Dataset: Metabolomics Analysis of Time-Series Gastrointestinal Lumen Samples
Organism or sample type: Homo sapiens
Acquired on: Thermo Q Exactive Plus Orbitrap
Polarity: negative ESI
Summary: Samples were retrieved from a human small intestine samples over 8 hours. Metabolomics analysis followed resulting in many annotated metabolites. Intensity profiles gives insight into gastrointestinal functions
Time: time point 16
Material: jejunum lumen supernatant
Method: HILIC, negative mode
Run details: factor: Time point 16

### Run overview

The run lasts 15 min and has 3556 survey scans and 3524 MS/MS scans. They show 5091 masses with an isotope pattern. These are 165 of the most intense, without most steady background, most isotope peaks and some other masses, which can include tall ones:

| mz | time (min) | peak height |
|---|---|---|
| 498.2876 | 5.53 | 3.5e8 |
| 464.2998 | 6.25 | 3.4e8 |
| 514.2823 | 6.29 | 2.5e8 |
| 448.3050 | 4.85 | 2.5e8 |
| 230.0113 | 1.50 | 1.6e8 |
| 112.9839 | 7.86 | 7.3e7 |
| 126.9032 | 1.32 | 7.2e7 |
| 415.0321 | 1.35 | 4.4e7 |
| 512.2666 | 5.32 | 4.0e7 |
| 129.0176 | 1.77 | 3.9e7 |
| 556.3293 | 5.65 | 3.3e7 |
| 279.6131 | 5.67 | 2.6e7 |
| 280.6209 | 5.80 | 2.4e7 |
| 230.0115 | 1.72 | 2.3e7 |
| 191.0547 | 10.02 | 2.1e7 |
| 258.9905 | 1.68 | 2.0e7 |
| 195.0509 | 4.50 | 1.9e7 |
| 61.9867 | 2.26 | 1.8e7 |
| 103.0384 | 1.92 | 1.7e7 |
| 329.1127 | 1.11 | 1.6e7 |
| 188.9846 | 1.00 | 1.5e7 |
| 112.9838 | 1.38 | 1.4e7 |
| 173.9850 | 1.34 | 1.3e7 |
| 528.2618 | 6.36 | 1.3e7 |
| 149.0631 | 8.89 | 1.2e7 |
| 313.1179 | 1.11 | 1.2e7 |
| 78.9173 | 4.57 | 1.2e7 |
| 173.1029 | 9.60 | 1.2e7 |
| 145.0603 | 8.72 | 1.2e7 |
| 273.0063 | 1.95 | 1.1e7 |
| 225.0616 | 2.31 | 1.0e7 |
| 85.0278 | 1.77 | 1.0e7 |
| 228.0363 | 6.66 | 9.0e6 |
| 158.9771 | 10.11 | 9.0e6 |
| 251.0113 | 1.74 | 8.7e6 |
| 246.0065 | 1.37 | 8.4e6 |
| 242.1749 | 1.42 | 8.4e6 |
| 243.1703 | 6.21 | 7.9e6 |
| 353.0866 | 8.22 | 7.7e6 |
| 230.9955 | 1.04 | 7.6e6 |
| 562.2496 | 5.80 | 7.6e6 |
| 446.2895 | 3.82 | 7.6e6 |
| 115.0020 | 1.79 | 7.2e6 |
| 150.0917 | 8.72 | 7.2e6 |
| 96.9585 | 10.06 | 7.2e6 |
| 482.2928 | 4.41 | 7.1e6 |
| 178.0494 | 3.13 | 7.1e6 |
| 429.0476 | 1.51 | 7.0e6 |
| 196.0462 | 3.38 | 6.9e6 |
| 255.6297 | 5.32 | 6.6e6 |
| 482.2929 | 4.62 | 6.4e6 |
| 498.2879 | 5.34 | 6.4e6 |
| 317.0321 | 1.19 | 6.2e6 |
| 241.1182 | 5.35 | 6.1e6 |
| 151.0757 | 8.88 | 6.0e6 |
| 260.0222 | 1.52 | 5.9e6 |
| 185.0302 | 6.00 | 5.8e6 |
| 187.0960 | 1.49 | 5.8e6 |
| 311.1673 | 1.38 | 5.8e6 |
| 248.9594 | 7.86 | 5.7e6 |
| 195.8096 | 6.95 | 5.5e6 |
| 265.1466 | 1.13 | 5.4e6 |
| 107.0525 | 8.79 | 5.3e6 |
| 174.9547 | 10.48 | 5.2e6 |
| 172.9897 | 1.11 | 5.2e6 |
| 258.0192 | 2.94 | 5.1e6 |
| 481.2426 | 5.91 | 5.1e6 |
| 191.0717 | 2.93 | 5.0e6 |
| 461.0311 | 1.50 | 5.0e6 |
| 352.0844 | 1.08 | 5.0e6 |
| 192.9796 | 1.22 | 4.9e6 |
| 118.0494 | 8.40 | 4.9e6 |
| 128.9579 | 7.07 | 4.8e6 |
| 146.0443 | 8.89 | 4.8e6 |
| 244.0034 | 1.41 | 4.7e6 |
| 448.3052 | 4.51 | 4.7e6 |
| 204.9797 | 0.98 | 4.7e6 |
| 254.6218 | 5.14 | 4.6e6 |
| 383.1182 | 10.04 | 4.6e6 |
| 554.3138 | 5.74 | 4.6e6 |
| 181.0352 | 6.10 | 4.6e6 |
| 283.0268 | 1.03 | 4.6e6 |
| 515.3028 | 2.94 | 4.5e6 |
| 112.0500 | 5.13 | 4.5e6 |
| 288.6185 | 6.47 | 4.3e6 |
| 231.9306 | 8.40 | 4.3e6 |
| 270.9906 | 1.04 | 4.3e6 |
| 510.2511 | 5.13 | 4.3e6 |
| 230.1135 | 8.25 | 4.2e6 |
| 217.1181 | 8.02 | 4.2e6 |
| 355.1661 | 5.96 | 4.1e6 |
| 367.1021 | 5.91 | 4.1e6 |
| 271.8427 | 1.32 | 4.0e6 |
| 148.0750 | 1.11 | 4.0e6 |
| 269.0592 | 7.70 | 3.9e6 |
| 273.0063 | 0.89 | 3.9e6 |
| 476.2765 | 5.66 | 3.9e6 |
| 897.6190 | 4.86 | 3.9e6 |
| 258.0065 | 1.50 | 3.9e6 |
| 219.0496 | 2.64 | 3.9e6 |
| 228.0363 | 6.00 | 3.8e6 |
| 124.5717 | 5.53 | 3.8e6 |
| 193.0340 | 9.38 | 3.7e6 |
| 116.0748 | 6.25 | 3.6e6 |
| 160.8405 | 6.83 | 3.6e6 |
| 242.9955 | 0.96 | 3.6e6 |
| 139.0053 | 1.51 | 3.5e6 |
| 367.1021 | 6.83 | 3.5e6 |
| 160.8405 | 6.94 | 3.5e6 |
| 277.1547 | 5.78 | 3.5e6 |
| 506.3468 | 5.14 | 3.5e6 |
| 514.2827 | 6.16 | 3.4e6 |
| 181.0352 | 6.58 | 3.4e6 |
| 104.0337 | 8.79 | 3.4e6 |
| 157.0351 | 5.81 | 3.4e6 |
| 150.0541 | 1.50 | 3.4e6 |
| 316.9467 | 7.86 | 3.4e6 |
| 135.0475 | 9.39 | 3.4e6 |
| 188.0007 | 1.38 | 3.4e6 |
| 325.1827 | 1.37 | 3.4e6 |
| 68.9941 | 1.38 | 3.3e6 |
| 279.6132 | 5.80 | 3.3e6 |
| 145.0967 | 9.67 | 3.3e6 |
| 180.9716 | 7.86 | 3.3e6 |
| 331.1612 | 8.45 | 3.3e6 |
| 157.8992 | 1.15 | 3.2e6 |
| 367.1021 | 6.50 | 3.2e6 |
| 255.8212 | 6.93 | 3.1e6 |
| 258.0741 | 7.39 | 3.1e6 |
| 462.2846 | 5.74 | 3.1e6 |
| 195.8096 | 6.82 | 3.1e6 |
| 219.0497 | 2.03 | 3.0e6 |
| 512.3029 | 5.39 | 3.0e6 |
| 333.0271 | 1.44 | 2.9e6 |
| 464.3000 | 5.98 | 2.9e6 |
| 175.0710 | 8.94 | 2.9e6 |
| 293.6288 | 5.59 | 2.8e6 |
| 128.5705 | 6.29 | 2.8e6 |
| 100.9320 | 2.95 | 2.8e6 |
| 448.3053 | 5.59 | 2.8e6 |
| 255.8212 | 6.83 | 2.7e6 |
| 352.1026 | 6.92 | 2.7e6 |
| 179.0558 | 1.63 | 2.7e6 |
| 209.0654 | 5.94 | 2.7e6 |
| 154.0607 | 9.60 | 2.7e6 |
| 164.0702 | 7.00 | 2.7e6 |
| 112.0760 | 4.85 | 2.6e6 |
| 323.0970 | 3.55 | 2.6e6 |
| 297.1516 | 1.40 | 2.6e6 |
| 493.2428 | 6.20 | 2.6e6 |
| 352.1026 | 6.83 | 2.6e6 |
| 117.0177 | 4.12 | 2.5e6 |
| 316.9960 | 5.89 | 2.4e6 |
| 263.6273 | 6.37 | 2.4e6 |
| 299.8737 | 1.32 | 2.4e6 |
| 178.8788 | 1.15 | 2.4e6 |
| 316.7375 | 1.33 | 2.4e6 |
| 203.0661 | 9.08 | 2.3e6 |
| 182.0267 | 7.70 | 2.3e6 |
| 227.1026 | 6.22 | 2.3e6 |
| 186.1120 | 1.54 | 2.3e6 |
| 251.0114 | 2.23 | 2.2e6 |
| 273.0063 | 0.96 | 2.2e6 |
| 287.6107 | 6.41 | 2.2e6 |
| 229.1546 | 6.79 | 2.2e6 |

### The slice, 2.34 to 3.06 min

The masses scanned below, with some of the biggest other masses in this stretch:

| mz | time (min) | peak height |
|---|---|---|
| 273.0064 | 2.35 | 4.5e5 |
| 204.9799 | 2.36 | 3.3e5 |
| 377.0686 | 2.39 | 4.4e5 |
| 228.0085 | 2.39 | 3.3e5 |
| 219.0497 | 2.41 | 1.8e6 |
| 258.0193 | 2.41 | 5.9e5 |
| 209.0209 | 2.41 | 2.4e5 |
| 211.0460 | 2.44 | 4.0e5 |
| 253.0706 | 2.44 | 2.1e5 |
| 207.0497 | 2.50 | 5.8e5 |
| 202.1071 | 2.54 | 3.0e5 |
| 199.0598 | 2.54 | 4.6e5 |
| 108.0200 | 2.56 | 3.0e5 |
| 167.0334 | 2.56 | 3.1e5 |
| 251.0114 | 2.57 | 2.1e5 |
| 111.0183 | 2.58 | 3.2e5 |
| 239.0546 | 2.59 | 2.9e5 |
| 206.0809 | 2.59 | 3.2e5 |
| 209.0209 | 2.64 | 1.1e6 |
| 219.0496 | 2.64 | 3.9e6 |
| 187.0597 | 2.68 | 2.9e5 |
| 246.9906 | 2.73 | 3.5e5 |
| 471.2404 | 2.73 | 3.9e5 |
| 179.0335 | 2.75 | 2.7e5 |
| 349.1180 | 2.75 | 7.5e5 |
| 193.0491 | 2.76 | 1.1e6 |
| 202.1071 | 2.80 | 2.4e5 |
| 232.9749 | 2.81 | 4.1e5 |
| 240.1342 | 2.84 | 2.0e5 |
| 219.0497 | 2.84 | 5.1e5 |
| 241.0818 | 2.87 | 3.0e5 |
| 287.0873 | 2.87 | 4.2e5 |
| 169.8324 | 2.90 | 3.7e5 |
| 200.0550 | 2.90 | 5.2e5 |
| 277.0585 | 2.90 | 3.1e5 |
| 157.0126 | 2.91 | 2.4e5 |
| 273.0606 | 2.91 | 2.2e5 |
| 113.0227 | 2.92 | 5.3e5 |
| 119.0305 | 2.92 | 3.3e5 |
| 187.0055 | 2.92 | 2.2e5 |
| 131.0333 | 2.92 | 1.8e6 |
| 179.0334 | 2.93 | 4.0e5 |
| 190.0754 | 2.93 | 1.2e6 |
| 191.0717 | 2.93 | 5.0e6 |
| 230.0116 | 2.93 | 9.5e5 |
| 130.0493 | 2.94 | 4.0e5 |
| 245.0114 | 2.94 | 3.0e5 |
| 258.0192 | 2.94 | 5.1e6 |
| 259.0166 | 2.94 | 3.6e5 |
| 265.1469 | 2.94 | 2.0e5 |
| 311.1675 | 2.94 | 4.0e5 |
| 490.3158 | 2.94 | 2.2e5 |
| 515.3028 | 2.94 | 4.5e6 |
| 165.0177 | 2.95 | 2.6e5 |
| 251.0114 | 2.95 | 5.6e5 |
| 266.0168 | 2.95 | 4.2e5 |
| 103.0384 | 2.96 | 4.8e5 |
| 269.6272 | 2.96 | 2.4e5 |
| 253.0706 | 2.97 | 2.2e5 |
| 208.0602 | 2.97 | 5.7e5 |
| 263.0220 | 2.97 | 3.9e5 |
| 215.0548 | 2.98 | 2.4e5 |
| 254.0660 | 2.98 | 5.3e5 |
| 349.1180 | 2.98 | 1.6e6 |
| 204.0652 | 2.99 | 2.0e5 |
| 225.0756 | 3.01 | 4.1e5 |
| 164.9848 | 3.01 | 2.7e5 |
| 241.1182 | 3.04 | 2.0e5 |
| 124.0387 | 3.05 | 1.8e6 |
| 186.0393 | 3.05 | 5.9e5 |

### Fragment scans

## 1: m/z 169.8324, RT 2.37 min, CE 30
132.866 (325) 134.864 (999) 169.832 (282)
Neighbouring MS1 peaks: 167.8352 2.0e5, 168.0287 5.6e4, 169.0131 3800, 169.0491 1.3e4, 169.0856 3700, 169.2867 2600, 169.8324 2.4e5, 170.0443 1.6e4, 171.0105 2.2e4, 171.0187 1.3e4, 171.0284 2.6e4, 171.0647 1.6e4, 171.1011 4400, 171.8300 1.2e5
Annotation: Reads as inorganic or metal-containing ion. A better scan would help confirm this. (p = 0.78)

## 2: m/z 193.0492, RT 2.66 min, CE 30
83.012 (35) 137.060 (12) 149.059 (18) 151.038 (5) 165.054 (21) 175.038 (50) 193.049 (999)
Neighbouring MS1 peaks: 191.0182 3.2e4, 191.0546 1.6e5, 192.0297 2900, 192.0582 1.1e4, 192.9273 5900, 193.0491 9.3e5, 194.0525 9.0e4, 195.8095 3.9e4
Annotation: Ion C10H9O4-, likely [M-H]- of C10H10O4; structure open. (p = 0.80).
Fragment ions:
- 193.049 C10H9O4- (precursor)
- 175.038 C10H7O3- (loss of H2O)
- 165.054 C9H9O3- (loss of CO)
- 151.038 C8H7O3- (loss of C2H2O)
- 149.059 C9H9O2- (loss of CO2)
- 137.060 C8H9O2- (loss of C2O2)
- 83.012 C4H3O2- (loss of C6H6O2)

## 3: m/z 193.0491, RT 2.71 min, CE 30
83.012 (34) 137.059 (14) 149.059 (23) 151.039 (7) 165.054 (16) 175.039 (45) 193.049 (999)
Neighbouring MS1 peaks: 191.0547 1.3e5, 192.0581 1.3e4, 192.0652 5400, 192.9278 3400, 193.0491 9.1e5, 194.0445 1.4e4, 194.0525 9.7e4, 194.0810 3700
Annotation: Ion C10H9O4-, likely [M-H]- of C10H10O4; structure open. (p = 0.80).
Fragment ions:
- 193.049 C10H9O4- (precursor)
- 175.039 C10H7O3- (loss of H2O)
- 165.054 C9H9O3- (loss of CO)
- 151.039 C8H7O3- (loss of C2H2O)
- 149.059 C9H9O2- (loss of CO2)
- 137.059 C8H9O2- (loss of C2O2)
- 83.012 C4H3O2- (loss of C6H6O2)

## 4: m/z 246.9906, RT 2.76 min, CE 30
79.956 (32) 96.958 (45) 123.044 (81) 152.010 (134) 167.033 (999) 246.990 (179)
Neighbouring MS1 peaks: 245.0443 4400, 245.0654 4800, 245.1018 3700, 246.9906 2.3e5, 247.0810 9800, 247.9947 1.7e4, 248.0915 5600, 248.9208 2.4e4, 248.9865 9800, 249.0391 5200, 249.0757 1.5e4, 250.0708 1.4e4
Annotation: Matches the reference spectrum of vanillic acid sulfateacid lactone. Formula C8H8O7S, ion [M-H]-, structure COc1cc(C(=O)O)ccc1OS(=O)(=O)O. (Benzene and substituted derivatives).
Fragment ions:
- 246.990 C8H7O7S- (precursor)
- 167.033 C8H7O4- (loss of SO3)
- 152.010 C7H4O4-•
- 123.044 C7H7O2- (loss of CO5S)
- 96.958 HO4S- hydrogen sulfate

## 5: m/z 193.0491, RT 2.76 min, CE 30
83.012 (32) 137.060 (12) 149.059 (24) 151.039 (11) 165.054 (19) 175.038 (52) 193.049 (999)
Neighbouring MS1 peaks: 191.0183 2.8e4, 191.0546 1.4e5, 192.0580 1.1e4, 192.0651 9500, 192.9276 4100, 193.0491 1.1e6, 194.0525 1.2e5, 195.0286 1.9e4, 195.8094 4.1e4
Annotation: Ion C10H9O4-, likely [M-H]- of C10H10O4; structure open. (p = 0.80).
Fragment ions:
- 193.049 C10H9O4- (precursor)
- 175.038 C10H7O3- (loss of H2O)
- 165.054 C9H9O3- (loss of CO)
- 151.039 C8H7O3- (loss of C2H2O)
- 149.059 C9H9O2- (loss of CO2)
- 137.060 C8H9O2- (loss of C2O2)
- 83.012 C4H3O2- (loss of C6H6O2)

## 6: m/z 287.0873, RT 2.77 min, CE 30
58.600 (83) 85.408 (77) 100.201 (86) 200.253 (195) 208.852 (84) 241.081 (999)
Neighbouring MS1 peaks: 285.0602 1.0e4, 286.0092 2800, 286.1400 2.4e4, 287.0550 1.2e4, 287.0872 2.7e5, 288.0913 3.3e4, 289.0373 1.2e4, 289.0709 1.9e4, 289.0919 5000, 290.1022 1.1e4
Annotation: Tentative composition C11H15N2O7-. (p = 0.77).
Fragment ions:
- 241.081 C10H13N2O5- (loss of CH2O2)

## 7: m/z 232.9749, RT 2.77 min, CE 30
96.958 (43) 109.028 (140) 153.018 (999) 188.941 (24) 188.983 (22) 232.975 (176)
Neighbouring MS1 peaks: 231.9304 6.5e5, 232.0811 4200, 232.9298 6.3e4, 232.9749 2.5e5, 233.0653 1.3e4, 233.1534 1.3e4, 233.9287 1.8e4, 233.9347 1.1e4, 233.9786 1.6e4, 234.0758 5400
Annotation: Ion C7H5O7S-, likely [M-H]- of C7H6O7S; structure open. (p = 0.98). Class: Organic sulfuric acids and derivatives.
Fragment ions:
- 232.975 C7H5O7S- (precursor)
- 153.018 C7H5O4- (loss of SO3)
- 109.028 C6H5O2- (loss of CO5S)
- 96.958 HO4S- (loss of C7H4O3)
Possible structures for C7H6O7S [M-H]- (probability):
- 3,5-Dihydroxybenzoic acid sulfate, O=C(O)c1cc(O)cc(OS(=O)(=O)O)c1 0.37
- 4-Hydroxy-3-(sulfooxy)benzoic acid, O=C(O)c1ccc(O)c(OS(=O)(=O)O)c1 0.05
- O=C(O)c1ccc(OS(=O)(=O)O)c(O)c1 0.04
- something else 0.54

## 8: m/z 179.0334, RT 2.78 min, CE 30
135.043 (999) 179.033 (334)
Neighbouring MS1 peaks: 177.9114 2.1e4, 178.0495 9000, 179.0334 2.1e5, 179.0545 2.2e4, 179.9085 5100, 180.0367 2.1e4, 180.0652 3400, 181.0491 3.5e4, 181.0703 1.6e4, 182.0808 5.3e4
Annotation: Ion C9H7O4-, likely [M-H]- of C9H8O4; structure open. (p = 0.96).
Fragment ions:
- 179.033 C9H7O4- (precursor)
- 135.043 C8H7O2- (loss of CO2)
Possible structures for C9H8O4 [M-H]- (probability):
- Caffeic acid, O=C(O)C=Cc1ccc(O)c(O)c1 0.34
- COC(=O)c1ccc(C(=O)O)cc1 0.06
- 2,3-Dihydroxycinnamic acid, O=C(O)C=Cc1cccc(O)c1O 0.06
- something else 0.54

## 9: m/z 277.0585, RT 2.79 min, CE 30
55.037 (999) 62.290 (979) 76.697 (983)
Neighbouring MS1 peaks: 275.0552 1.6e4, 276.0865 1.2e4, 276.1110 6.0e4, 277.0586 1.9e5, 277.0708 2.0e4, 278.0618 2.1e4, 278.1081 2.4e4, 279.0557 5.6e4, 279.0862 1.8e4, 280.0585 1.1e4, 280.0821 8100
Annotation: Appears at about the same time as scan 6, and together they fit one molecule, C10H14N2O5, as [M+HCOO]- there and [M+Cl]- here. The ion is then C10H14ClN2O5-.

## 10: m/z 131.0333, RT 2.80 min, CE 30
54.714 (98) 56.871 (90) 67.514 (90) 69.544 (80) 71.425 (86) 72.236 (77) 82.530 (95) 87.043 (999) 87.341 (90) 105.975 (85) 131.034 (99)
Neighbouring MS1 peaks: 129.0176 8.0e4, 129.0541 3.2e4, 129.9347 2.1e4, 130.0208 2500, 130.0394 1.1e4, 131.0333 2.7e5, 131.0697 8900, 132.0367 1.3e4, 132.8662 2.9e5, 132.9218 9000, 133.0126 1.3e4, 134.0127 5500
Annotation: Ion formula C5H7O4-; adduct and structure open. A better scan would help confirm this. (p = 0.93).
Fragment ions:
- 131.034 C5H7O4- (precursor)
- 87.043 C4H7O2- (loss of CO2)

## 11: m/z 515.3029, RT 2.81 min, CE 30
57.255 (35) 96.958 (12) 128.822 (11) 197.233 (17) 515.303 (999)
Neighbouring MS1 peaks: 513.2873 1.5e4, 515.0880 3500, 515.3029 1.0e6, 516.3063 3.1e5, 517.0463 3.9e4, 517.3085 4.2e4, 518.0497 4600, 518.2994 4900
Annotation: Ion C27H47O7S-, likely [M-H]- of C27H48O7S; structure open.

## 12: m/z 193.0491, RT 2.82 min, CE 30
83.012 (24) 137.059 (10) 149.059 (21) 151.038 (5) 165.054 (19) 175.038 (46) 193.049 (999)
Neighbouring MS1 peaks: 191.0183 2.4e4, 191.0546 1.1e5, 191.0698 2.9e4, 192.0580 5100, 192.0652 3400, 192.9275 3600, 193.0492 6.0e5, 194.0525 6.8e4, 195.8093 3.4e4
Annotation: Ion C10H9O4-, likely [M-H]- of C10H10O4; structure open. (p = 0.80).
Fragment ions:
- 193.049 C10H9O4- (precursor)
- 175.038 C10H7O3- (loss of H2O)
- 165.054 C9H9O3- (loss of CO)
- 151.038 C8H7O3- (loss of C2H2O)
- 149.059 C9H9O2- (loss of CO2)
- 137.059 C8H9O2- (loss of C2O2)
- 83.012 C4H3O2- (loss of C6H6O2)

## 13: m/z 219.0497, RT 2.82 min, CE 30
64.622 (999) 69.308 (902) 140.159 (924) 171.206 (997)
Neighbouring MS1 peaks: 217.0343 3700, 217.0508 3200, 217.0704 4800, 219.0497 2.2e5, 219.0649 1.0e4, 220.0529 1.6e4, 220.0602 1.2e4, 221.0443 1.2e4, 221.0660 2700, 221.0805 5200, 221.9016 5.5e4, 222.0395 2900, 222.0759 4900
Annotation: Tentative composition C8H11O7-. A better scan would help confirm this. Some main peaks are unassigned, so the spectrum may be mixed.

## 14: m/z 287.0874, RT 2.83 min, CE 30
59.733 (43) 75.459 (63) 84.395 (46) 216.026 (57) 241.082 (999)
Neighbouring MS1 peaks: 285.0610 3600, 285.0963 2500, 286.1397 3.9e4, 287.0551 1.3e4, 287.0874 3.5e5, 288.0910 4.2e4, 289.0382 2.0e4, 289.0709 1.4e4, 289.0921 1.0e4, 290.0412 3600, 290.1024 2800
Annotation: Tentative composition C11H15N2O7-. A better scan would help confirm this. (p = 0.75).
Fragment ions:
- 241.082 C10H13N2O5- (loss of CH2O2)

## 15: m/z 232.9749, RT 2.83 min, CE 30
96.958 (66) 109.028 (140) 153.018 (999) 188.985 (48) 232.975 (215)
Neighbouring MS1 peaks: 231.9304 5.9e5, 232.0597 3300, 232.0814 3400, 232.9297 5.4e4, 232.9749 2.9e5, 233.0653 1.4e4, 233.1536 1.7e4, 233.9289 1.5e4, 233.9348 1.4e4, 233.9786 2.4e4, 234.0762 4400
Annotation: Ion C7H5O7S-, likely [M-H]- of C7H6O7S; structure open. (p = 0.98). Class: Organic sulfuric acids and derivatives.
Fragment ions:
- 232.975 C7H5O7S- (precursor)
- 188.985 C6H5O5S- (loss of CO2)
- 153.018 C7H5O4- (loss of SO3)
- 109.028 C6H5O2- (loss of CO5S)
- 96.958 HO4S- (loss of C7H4O3)
Possible structures for C7H6O7S [M-H]- (probability):
- 3,5-Dihydroxybenzoic acid sulfate, O=C(O)c1cc(O)cc(OS(=O)(=O)O)c1 0.15
- something else 0.85

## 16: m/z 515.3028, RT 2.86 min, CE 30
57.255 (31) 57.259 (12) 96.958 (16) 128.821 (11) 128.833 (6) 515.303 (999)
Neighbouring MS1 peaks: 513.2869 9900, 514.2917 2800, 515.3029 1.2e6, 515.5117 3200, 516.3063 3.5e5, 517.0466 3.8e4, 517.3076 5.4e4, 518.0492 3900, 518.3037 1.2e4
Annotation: Ion formula C27H47O7S-; adduct and structure open. A better scan would help confirm this.

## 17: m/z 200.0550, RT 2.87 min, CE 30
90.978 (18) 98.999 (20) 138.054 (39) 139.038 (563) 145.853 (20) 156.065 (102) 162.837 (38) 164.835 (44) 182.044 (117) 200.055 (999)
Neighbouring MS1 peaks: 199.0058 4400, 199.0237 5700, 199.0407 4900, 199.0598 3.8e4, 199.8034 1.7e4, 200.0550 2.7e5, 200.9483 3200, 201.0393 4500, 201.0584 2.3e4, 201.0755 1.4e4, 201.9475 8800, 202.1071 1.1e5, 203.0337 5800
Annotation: Ion C8H10NO5-, likely [M-H]- of C8H11NO5; structure open. (p = 0.74).
Fragment ions:
- 200.055 C8H10NO5- (precursor)
- 182.044 C8H8NO4- (loss of H2O)
- 156.065 C7H10NO3- (loss of CO2)
- 139.038 C7H7O3- (loss of CH3NO2)
- 138.054 C7H8NO2- (loss of CH2O3)

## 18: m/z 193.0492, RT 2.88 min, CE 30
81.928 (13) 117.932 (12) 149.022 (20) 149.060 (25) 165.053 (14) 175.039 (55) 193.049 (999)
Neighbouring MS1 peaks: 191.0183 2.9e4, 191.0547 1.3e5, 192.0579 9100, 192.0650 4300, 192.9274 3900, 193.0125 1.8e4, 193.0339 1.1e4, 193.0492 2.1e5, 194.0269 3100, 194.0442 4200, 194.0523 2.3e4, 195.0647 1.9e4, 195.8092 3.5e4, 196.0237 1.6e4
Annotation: Ion C10H9O4-, likely [M-H]- of C10H10O4; structure open. (p = 0.75).
Fragment ions:
- 193.049 C10H9O4- (precursor)
- 175.039 C10H7O3- (loss of H2O)
- 165.053 C9H9O3- (loss of CO)
- 149.060 C9H9O2- (loss of CO2)
- 149.022 C8H5O3- (loss of C2H4O)
Possible structures for C10H10O4 [M-H]- (probability):
- 6-Hydroxymellein, CC1Cc2cc(O)cc(O)c2C(=O)O1 0.23
- O=C1c2c(O)cccc2C(O)CC1O 0.15
- 4,8-dihydroxy-2,3,6,7-tetrahydronaphthalene-1,5-dione, O=C1CCC(O)=C2C(=O)CCC(O)=C12 0.06
- something else 0.56

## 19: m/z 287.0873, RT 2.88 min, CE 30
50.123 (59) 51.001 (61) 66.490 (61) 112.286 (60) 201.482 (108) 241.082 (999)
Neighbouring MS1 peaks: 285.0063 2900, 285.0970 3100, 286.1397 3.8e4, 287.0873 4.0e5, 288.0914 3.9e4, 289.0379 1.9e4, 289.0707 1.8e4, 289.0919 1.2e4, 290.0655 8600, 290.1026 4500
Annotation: Tentative composition C11H15N2O7-. A better scan would help confirm this. (p = 0.75).
Fragment ions:
- 241.082 C10H13N2O5- (loss of CH2O2)

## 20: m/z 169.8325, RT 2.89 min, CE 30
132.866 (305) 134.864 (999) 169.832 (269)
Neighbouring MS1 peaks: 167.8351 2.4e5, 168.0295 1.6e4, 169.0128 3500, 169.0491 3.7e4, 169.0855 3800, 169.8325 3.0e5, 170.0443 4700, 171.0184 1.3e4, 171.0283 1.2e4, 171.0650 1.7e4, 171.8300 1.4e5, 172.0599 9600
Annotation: Reads as inorganic or metal-containing ion. (p = 0.65)

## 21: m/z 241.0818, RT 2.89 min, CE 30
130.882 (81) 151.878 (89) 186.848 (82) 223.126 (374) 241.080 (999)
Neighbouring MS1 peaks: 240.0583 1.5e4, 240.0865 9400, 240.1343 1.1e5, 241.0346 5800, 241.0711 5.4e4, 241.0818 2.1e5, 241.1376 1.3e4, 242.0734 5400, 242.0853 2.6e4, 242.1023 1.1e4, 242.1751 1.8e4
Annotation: Comes out with scan 6, and the two masses fit one molecule, C10H14N2O5, as [M+HCOO]- there and [M-H]- here. That would make the ion C10H13N2O5-.

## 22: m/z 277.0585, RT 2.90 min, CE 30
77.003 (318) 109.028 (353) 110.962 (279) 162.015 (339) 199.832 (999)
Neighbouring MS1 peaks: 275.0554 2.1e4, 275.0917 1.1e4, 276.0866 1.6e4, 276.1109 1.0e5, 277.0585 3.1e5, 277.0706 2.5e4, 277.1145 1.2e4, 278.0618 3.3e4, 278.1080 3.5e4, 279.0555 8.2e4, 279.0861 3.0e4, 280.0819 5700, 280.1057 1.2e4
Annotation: Appears at about the same time as scan 6, and together they fit one molecule, C10H14N2O5, as [M+HCOO]- there and [M+Cl]- here. So this ion is probably C10H14ClN2O5-.

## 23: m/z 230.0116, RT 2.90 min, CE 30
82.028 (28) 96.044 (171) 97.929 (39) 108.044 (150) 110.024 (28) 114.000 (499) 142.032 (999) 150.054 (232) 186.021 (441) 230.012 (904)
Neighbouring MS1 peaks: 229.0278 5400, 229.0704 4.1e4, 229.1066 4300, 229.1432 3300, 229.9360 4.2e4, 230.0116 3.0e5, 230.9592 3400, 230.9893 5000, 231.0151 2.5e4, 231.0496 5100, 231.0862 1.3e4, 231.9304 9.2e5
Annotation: Ion C8H8NO5S-, likely [M-H]- of C8H9NO5S; structure open. (p = 0.99).
Fragment ions:
- 230.012 C8H8NO5S- (precursor)
- 186.021 C7H8NO3S- (loss of CO2)
- 150.054 C8H8NO2- (loss of SO3)
- 142.032 C6H8NOS- (loss of C2O4)
- 114.000 C4H4NOS- (loss of C4H4O4)
- 108.044 C6H6NO- (loss of C2H2O4S)
- 96.044 C5H6NO- (loss of C3H2O4S)

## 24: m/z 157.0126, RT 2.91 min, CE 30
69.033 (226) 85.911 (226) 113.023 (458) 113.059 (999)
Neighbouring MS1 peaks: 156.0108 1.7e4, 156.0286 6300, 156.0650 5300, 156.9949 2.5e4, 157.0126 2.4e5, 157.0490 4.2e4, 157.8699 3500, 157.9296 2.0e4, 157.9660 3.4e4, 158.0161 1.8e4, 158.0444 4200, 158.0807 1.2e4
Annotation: Tentative composition C6H5O5-. This ion alone may not settle the call.

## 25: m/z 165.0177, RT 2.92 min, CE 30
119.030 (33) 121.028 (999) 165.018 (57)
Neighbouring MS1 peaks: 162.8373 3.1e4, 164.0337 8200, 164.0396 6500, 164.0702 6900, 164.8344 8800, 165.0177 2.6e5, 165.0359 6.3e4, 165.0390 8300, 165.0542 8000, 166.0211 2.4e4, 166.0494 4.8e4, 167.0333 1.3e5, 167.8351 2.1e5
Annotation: Ion C8H5O4-, likely [M-H]- of C8H6O4; structure open. (p = 0.96).
Fragment ions:
- 165.018 C8H5O4- (precursor)
- 121.028 C7H5O2- (loss of CO2)

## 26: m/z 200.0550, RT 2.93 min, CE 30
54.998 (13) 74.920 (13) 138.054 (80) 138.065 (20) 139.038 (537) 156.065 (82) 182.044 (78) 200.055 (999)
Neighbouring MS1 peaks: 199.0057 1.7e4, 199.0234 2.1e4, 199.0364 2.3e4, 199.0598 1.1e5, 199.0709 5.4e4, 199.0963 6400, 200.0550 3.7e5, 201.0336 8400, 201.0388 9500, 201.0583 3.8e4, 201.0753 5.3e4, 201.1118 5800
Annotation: Ion C8H10NO5-, likely [M-H]- of C8H11NO5; structure open. (p = 0.74).
Fragment ions:
- 200.055 C8H10NO5- (precursor)
- 182.044 C8H8NO4- (loss of H2O)
- 156.065 C7H10NO3- (loss of CO2)
- 139.038 C7H7O3- (loss of CH3NO2)
- 138.054 C7H8NO2- (loss of CH2O3)

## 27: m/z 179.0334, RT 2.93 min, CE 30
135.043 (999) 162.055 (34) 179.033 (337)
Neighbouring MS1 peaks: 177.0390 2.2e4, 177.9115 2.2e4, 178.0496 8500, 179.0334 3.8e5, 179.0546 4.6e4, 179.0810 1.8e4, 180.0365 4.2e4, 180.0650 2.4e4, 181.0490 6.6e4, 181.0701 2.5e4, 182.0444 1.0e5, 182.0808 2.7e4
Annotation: Ion C9H7O4-, likely [M-H]- of C9H8O4; structure open. A better scan would help confirm this. (p = 0.83).
Fragment ions:
- 179.033 C9H7O4- (precursor)
- 135.043 C8H7O2- (loss of CO2)
Possible structures for C9H8O4 [M-H]- (probability):
- Caffeic acid, O=C(O)C=Cc1ccc(O)c(O)c1 0.15
- something else 0.85

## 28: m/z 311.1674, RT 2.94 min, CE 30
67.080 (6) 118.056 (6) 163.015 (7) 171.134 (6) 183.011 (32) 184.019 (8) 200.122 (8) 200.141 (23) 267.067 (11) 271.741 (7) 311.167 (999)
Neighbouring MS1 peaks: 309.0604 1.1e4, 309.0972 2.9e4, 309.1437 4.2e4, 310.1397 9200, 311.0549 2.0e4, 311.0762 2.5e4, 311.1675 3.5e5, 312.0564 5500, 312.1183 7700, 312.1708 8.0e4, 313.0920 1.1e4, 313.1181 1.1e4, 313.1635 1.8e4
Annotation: Tentative composition C17H27O3S-. (p = 0.59).
Fragment ions:
- 311.167 C17H27O3S- (precursor)
- 184.019 C8H8O3S-•
- 183.011 C8H7O3S- (loss of C9H20)
Possible structures for C17H28O3S [M-H]- (probability):
- 4-undecylbenzenesulfonic acid, CCCCCCCCCCCc1ccc(S(=O)(=O)O)cc1 0.27
- 4-undecan-3-ylbenzenesulfonic acid, CCCCCCCCC(CC)c1ccc(S(=O)(=O)O)cc1 0.08
- C11-LAS, CCCCCCC(CCCC)c1ccc(S(=O)(=O)O)cc1 0.07
- 4-undecan-2-ylbenzenesulfonic acid, CCCCCCCCCC(C)c1ccc(S(=O)(=O)O)cc1 0.04
- something else 0.54

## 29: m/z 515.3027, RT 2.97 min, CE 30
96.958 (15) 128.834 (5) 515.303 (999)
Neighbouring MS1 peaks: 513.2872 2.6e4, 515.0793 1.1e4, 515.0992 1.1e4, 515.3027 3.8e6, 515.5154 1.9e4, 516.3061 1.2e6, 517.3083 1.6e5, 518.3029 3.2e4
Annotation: Ion C27H47O7S-, likely [M-H]- of C27H48O7S; structure open. (p = 0.91). Class: Steroids and steroid derivatives. A better scan would help confirm this.
Fragment ions:
- 515.303 C27H47O7S- (precursor)
- 96.958 HO4S-
Possible structures for C27H48O7S [M-H]- (probability):
- CC(CO)CCCC(C)C1CCC2C3C(O)CC4C(O)C(OS(=O)(=O)O)CCC4(C)C3CCC12C 0.10
- CC(CCCC(C)C1CCC2C3C(O)CC4C(O)C(O)CCC4(C)C3CCC12C)COS(=O)(=O)O 0.06
- CC(C)C(CCC(C)C1CC(O)C2C3CC(O)C4CC(O)CCC4(C)C3CCC12C)OS(=O)(=O)O 0.06
- CC(CCCC(C)C1CCC2C1(C)CCC1C3(C)CCC(O)CC3CC(O)C12O)COS(=O)(=O)O 0.04
- something else 0.74

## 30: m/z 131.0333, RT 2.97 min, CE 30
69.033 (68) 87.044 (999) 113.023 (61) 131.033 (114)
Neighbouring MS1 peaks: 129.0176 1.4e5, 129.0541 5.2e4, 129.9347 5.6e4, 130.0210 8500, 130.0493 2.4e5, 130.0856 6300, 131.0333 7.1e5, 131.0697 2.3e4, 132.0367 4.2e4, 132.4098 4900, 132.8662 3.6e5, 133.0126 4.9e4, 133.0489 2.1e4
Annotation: Ion formula C5H7O4-; adduct and structure open. (p = 1.00).
Fragment ions:
- 131.033 C5H7O4- (precursor)
- 113.023 C5H5O3- (loss of H2O)
- 87.044 C4H7O2- (loss of CO2)
- 69.033 C4H5O- (loss of CH2O3)

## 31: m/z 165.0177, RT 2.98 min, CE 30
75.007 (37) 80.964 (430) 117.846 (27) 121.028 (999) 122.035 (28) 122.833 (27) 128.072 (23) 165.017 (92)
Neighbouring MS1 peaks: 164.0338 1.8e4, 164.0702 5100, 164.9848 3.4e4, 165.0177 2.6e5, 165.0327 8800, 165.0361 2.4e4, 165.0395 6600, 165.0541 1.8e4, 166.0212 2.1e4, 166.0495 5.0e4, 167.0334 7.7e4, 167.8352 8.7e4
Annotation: Ion C8H5O4-, likely [M-H]- of C8H6O4; structure open. (p = 0.79).
Fragment ions:
- 165.017 C8H5O4- (precursor)
- 121.028 C7H5O2- (loss of CO2)

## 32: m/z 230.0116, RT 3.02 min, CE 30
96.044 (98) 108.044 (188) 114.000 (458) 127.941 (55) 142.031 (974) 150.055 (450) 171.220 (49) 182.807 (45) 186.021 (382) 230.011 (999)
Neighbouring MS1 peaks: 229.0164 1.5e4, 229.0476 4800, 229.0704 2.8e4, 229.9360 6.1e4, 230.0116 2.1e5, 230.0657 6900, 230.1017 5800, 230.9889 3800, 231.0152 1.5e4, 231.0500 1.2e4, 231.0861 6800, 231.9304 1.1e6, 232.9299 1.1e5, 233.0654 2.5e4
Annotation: Ion C8H8NO5S-, likely [M-H]- of C8H9NO5S; structure open. (p = 0.99).
Fragment ions:
- 230.011 C8H8NO5S- (precursor)
- 186.021 C7H8NO3S- (loss of CO2)
- 150.055 C8H8NO2- (loss of SO3)
- 142.031 C6H8NOS- (loss of C2O4)
- 114.000 C4H4NOS- (loss of C4H4O4)
- 108.044 C6H6NO- (loss of C2H2O4S)
- 96.044 C5H6NO- (loss of C3H2O4S)

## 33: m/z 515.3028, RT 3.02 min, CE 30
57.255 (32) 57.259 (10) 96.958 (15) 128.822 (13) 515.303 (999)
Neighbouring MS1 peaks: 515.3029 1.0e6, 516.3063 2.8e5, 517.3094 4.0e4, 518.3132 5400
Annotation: Ion formula C27H47O7S-; adduct and structure open. A better scan would help confirm this.

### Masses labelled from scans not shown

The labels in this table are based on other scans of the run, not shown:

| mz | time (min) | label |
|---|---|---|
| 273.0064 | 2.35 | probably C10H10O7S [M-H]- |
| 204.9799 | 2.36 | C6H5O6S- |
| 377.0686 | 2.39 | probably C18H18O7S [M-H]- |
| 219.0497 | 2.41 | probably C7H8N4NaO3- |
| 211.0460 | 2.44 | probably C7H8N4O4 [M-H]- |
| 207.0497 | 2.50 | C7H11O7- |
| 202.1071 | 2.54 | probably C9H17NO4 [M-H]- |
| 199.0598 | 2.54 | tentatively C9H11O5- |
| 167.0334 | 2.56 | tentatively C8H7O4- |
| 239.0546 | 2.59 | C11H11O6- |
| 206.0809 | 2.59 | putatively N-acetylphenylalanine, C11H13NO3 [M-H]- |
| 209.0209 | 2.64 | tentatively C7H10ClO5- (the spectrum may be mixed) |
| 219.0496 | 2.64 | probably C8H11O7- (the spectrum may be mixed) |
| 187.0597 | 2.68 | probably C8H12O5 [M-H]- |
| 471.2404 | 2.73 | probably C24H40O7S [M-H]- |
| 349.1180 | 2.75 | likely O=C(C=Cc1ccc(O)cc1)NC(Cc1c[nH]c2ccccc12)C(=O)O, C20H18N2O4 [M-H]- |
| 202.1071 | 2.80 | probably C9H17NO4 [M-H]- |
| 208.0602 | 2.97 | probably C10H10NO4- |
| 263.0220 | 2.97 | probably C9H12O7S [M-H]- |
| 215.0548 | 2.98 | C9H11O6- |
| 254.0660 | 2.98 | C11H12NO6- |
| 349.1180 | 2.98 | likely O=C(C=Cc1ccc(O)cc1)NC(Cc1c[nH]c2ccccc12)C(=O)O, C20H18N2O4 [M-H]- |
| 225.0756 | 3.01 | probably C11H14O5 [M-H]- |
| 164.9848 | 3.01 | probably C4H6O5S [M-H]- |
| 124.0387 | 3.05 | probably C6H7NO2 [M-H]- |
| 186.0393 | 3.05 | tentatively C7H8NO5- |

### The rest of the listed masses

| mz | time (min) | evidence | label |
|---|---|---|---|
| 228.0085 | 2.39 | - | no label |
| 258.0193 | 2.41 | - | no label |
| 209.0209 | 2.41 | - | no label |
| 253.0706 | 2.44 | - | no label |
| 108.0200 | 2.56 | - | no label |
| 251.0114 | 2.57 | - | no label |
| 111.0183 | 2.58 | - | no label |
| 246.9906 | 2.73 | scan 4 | putatively vanillic acid sulfateacid lactone, C8H8O7S [M-H]- |
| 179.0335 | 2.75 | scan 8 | probably C9H8O4 [M-H]- |
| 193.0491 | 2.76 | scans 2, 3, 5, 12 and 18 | probably C10H10O4 [M-H]- |
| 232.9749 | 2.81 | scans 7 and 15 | probably C7H6O7S [M-H]- |
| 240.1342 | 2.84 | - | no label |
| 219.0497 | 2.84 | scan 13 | tentatively C8H11O7- (the spectrum may be mixed) |
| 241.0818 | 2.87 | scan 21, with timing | probably [M-H]- of the molecule that gives 287.0873 (tentatively C10H14N2O5) |
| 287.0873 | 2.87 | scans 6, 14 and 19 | tentatively C11H15N2O7-, which with 241.0818 and 277.0585 fits [M+HCOO]- of C10H14N2O5 |
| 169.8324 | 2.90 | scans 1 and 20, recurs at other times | probably an inorganic or metal-containing ion (perhaps background, or a peak's tail) |
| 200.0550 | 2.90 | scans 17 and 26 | probably C8H11NO5 [M-H]- |
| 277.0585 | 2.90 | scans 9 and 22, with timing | probably [M+Cl]- of the molecule that gives 287.0873 (tentatively C10H14N2O5) |
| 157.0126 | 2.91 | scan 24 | tentatively C6H5O5- |
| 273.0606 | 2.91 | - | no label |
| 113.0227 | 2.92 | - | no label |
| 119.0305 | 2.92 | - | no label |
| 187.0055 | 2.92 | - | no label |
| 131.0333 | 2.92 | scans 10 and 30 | probably C5H7O4- |
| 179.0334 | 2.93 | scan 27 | probably C9H8O4 [M-H]- |
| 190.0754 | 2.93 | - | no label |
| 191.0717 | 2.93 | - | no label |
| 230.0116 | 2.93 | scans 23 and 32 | probably C8H9NO5S [M-H]- |
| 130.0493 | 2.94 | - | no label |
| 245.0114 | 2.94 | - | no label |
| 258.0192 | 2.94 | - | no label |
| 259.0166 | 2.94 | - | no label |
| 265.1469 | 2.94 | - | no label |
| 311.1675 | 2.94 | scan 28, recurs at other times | tentatively C17H27O3S- (perhaps background, or a peak's tail) |
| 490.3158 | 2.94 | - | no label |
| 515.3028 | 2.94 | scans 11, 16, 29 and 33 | probably C27H48O7S [M-H]- |
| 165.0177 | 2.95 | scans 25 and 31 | probably C8H6O4 [M-H]- |
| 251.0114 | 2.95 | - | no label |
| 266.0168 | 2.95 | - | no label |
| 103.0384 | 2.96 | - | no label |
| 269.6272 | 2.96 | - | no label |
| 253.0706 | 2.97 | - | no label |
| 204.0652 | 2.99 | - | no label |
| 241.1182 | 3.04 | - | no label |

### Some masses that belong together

- At 2.87 min, 3 masses probably come from one molecule, C10H14N2O5: 287.0873 [M+HCOO]-, 241.0818 [M-H]- and 277.0585 [M+Cl]-.